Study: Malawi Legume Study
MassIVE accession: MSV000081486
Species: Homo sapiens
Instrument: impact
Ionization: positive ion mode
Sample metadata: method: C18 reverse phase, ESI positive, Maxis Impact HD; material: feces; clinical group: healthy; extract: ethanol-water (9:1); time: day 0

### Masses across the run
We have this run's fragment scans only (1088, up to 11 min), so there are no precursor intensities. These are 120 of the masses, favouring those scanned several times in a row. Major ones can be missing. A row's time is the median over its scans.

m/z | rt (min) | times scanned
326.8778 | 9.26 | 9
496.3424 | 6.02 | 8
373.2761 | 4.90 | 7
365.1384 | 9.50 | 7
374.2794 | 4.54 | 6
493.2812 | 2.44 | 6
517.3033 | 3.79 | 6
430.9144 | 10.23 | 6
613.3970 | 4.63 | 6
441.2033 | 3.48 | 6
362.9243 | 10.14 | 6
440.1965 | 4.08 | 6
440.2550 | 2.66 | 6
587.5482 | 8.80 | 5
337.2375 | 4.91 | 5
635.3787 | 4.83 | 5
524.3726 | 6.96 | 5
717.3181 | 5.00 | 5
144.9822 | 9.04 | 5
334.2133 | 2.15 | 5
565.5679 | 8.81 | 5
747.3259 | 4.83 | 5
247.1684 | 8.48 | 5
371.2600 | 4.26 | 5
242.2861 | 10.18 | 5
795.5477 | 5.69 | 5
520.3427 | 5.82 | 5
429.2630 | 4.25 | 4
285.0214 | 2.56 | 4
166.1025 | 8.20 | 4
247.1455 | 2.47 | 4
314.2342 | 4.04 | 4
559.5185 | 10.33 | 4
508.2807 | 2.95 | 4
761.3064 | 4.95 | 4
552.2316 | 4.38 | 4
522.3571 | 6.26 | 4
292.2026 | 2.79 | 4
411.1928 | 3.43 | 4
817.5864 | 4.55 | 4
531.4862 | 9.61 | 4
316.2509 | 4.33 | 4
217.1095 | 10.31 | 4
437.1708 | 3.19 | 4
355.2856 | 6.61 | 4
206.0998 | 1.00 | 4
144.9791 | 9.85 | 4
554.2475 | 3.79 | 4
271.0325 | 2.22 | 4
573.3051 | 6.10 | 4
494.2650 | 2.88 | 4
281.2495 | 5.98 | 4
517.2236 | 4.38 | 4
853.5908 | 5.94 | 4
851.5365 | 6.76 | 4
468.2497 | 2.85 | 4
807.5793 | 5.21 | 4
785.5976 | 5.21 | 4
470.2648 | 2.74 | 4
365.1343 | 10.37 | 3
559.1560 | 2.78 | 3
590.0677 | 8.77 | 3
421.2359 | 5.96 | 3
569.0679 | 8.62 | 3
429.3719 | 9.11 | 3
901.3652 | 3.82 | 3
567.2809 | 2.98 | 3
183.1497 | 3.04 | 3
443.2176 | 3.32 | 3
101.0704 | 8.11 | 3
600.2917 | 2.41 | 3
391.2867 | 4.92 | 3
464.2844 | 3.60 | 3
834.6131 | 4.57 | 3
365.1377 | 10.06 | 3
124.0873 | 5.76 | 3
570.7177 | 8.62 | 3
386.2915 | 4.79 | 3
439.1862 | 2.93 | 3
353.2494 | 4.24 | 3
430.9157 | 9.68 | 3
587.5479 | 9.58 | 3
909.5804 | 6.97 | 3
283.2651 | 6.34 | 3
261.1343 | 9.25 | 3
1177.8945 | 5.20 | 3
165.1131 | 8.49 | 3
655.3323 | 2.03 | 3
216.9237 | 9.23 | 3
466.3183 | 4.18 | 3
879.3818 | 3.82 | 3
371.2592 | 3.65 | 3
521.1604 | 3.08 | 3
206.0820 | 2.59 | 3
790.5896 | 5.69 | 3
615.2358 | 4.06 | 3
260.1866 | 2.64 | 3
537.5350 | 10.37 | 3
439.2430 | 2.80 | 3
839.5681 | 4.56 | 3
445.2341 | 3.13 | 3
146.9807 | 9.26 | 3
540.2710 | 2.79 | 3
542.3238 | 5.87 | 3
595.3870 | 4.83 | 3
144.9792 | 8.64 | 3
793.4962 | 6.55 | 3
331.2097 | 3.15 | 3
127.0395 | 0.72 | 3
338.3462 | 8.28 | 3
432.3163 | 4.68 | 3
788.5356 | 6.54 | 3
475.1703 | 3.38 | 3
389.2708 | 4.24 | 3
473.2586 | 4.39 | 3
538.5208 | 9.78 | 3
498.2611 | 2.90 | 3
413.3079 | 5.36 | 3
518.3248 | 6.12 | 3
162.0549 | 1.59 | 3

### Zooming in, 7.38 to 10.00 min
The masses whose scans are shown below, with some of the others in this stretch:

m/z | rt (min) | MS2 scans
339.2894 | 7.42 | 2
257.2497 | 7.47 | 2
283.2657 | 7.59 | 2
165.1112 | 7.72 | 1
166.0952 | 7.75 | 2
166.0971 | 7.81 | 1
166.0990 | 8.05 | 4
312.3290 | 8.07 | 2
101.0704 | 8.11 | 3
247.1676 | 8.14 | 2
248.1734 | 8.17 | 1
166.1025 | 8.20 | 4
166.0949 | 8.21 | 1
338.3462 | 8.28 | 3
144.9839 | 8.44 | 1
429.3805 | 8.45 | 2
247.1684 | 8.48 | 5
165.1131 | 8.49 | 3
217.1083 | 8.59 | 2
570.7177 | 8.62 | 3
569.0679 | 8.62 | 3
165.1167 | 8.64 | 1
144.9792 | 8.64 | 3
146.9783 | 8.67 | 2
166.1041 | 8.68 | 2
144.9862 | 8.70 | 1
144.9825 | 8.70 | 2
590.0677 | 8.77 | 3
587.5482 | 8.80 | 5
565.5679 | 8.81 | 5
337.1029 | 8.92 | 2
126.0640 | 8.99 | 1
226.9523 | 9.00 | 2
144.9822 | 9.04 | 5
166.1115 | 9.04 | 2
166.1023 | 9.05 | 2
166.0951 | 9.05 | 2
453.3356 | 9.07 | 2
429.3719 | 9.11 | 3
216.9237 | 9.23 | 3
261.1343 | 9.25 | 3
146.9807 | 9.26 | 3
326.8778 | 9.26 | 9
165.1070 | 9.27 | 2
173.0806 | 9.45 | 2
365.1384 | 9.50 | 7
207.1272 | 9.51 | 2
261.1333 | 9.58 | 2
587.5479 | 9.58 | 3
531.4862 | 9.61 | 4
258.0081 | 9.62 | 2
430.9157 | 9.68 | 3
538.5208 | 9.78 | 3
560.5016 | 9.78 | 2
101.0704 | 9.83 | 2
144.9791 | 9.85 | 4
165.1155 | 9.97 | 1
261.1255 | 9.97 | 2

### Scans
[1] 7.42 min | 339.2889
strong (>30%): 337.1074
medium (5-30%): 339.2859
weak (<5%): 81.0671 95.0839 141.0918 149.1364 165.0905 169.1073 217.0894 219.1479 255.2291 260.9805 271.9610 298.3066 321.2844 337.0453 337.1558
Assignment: Tentative composition C21H39O3+. This scan alone may not settle the call. Some main peaks are unassigned, so the spectrum may be mixed.

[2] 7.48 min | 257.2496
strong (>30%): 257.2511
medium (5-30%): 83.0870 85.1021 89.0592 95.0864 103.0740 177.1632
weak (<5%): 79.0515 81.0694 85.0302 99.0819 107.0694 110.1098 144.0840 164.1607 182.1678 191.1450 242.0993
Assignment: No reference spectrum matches. No formula scored well. By mass alone: 85.1021 C6H13+.

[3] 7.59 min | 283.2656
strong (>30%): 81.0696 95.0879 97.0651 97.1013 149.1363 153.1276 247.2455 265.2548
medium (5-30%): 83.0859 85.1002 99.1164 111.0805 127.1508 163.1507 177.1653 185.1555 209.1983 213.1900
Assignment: Ion formula C18H35O2+; adduct and structure open. This scan alone may not settle the call.

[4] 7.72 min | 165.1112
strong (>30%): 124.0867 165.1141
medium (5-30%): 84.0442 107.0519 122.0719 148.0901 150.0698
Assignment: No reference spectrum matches. No formula scored well.

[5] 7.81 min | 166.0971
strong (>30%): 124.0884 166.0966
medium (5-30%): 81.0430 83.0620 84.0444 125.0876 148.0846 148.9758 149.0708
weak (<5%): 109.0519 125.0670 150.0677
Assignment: Tentative composition C8H12N3O+. This scan alone may not settle the call.

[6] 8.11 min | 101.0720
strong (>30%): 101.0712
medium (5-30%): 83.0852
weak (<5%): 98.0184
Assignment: Ion formula C4H9N2O+; adduct and structure open. This scan alone may not settle the call.

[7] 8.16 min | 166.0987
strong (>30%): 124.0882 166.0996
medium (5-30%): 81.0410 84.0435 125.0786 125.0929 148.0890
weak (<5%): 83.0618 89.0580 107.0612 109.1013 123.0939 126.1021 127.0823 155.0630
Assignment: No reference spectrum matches. Tentative formulas, best first: C8H12N3O+, score 0.21. Mass differences fit C2H2O to 124.0882.

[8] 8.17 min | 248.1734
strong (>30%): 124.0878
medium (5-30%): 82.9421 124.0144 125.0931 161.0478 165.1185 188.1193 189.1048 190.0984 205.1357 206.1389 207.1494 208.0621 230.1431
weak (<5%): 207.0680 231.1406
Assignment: Tentative composition C16H23O2+. What was isolated is the M+1 isotope of that ion. (p = 0.78)

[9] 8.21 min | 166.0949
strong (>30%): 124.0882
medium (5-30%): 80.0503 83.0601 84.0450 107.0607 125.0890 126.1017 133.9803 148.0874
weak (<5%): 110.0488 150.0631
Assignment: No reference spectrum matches. No formula scored well. By mass alone: 84.0450 C4H6NO+, 83.0601 C4H7N2+.

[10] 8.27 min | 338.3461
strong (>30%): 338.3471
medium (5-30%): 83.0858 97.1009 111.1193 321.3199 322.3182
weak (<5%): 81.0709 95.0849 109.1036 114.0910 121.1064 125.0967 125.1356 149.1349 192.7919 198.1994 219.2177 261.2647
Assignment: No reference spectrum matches. No formula scored well. Mass differences fit NH3 to 321.3199. By mass alone: 125.0967 C8H13O+, 97.1009 C7H13+, 95.0849 C7H11+, 83.0858 C6H11+, 81.0709 C6H9+.

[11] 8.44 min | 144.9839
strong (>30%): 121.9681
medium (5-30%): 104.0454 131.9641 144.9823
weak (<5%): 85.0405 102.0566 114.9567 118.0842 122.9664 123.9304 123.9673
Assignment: Tentative composition C5H2N2NaS+. This scan alone may not settle the call. Some main peaks are unassigned, so the spectrum may be mixed.

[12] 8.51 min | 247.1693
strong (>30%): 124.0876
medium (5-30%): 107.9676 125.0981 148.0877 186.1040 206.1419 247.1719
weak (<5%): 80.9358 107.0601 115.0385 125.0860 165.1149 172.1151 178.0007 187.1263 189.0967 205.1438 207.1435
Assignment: Tentative composition C12H19N6+. This scan alone may not settle the call. (p = 0.87).
Peak formulas, by exact mass:
- m/z 186.1040 C11H12N3+ (CH7N3 lost)
- m/z 148.0877 C8H10N3+ (C4H9N3 lost)
- m/z 124.0876 C6H10N3+

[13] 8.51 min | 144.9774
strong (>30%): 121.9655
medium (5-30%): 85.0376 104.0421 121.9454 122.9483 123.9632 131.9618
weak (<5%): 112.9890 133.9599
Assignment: Reads as inorganic or metal-containing ion. (p = 0.80)

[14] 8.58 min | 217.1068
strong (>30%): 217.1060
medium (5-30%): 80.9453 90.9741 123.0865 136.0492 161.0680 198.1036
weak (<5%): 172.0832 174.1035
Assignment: Reads as inorganic or metal-containing ion. This scan alone may not settle the call. (p = 0.75)

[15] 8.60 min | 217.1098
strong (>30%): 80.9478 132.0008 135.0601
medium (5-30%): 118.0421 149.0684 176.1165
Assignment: Reads as inorganic or metal-containing ion. This scan alone may not settle the call. (p = 0.74)

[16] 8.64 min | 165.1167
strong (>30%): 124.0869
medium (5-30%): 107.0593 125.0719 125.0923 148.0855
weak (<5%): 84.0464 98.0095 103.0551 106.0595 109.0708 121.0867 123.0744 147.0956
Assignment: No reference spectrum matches. No formula scored well.

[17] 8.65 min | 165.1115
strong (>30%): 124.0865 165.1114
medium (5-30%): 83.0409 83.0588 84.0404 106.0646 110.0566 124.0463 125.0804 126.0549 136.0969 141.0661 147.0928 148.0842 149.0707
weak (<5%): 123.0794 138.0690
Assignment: Tentative composition C6H14N4Na+. The call may need more than this one scan. (p = 0.73).
Peak formulas, by exact mass:
- m/z 165.1114 C6H14N4Na+ precursor
- m/z 148.0842 C6H11N3Na+ (NH3 lost)
- m/z 124.0865 C6H10N3+
- m/z 83.0588 C2H8N2Na+ (C4H6N2 lost)

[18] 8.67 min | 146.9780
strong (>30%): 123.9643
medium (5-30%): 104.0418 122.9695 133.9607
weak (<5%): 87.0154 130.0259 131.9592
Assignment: Reads as inorganic or metal-containing ion. (p = 0.80)

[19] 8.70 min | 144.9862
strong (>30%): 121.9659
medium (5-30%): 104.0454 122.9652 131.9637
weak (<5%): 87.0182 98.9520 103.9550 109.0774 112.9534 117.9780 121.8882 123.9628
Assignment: Tentative composition C5H2N2NaS+. Some main peaks are unassigned, so the spectrum may be mixed.

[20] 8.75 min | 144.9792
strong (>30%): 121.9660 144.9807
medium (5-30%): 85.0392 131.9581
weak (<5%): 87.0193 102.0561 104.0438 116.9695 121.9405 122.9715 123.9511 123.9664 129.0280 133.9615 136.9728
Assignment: Reads as inorganic or metal-containing ion. (p = 0.80)

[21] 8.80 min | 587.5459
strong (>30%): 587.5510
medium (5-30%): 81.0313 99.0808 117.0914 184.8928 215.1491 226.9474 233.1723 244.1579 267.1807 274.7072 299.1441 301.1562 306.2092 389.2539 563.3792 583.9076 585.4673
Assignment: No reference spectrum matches. No formula scored well. By mass alone: 117.0914 C6H13O2+, 99.0808 C6H11O+.

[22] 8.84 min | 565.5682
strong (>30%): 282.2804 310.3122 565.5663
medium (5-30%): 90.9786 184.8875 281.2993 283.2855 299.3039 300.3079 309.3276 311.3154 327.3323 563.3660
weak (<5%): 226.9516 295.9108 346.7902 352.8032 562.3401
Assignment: Likely N-[2-(hexadecanoylamino)ethyl]octadecanamide, CCCCCCCCCCCCCCCCCC(=O)NCCNC(=O)CCCCCCCCCCCCCCC or a close isomer (C36H72N2O2, [M+H]+). (p = 0.74). Likely class: Fatty Acyls. This scan alone may not settle the call.
Peak formulas, by exact mass:
- m/z 565.5663 C36H73N2O2+ precursor
- m/z 310.3122 C20H40NO+
- m/z 309.3276 C20H41N2+
- m/z 282.2804 C18H36NO+

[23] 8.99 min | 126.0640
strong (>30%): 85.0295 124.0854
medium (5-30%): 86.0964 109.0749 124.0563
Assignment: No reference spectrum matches. No formula scored well.

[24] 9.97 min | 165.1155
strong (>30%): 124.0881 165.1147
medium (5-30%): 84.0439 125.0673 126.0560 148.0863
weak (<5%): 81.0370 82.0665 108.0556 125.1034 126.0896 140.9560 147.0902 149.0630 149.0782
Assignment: Ion formula C8H13N4+; adduct and structure open. (p = 1.00).
Peak formulas, by exact mass:
- m/z 165.1147 C8H13N4+ precursor
- m/z 148.0863 C8H10N3+ (NH3 lost)
- m/z 124.0881 C6H10N3+ (C2H3N lost)

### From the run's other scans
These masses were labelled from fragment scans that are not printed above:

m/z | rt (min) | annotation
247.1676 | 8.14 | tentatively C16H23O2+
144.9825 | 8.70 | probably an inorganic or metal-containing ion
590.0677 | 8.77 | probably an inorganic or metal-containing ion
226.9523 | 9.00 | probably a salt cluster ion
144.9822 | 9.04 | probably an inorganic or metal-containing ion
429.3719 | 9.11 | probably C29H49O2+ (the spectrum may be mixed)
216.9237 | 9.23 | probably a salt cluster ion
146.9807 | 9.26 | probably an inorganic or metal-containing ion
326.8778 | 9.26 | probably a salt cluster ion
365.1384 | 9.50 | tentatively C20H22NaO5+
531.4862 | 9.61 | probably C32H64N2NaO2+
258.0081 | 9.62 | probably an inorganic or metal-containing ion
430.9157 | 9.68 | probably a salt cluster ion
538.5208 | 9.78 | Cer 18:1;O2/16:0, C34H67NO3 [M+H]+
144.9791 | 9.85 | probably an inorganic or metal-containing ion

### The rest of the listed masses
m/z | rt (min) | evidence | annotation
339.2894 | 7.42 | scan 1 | tentatively C21H39O3+ (the spectrum may be mixed)
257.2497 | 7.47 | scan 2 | unlabelled
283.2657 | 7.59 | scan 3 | probably C18H35O2+
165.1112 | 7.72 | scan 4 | unlabelled
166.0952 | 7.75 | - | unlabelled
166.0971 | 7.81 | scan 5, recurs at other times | tentatively C8H12N3O+ (perhaps background, or a peak's tail)
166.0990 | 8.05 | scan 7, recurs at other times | unlabelled (perhaps background, or a peak's tail)
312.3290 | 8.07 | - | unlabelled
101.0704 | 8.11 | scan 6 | probably C4H9N2O+
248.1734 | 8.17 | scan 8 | perhaps an isotope peak of C16H23O2+
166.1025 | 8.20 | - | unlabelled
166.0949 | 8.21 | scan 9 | unlabelled
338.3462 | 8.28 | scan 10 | unlabelled
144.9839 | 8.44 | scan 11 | tentatively C5H2N2NaS+ (the spectrum may be mixed)
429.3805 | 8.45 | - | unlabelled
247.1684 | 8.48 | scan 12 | tentatively C12H19N6+
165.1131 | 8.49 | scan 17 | tentatively C6H14N4Na+
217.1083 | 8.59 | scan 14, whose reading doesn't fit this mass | unlabelled
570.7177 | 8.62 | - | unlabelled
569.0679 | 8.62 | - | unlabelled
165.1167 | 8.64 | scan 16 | unlabelled
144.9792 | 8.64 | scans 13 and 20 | probably an inorganic or metal-containing ion
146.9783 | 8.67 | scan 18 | probably an inorganic or metal-containing ion
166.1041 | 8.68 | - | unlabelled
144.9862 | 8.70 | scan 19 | tentatively C5H2N2NaS+ (the spectrum may be mixed)
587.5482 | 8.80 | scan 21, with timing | probably [M+Na]+ of the molecule that gives 565.5679 (likely N-[2-(hexadecanoylamino)ethyl]octadecanamide or an isomer), usually a lab contaminant
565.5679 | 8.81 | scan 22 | likely N-[2-(hexadecanoylamino)ethyl]octadecanamide or an isomer, C36H72N2O2 [M+H]+, usually a lab contaminant
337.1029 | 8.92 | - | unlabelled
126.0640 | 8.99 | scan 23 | unlabelled
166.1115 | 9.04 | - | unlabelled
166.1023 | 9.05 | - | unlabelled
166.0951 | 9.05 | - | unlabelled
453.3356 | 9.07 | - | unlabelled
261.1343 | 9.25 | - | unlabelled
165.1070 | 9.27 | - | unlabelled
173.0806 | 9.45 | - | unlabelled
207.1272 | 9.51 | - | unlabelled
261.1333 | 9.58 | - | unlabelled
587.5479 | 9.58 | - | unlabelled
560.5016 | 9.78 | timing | probably [M+Na]+ of the molecule that gives 538.5208 (Cer 18:1;O2/16:0)
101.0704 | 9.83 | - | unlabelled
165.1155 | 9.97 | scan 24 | C8H13N4+
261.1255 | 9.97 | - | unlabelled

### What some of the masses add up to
- At 8.81 min, 2 masses probably come from one molecule, likely N-[2-(hexadecanoylamino)ethyl]octadecanamide or an isomer (C36H72N2O2), usually a lab contaminant: 565.5679 [M+H]+ and 587.5482 [M+Na]+.
- At 9.78 min, 2 masses probably come from one molecule, Cer 18:1;O2/16:0 (C34H67NO3): 538.5208 [M+H]+ and 560.5016 [M+Na]+.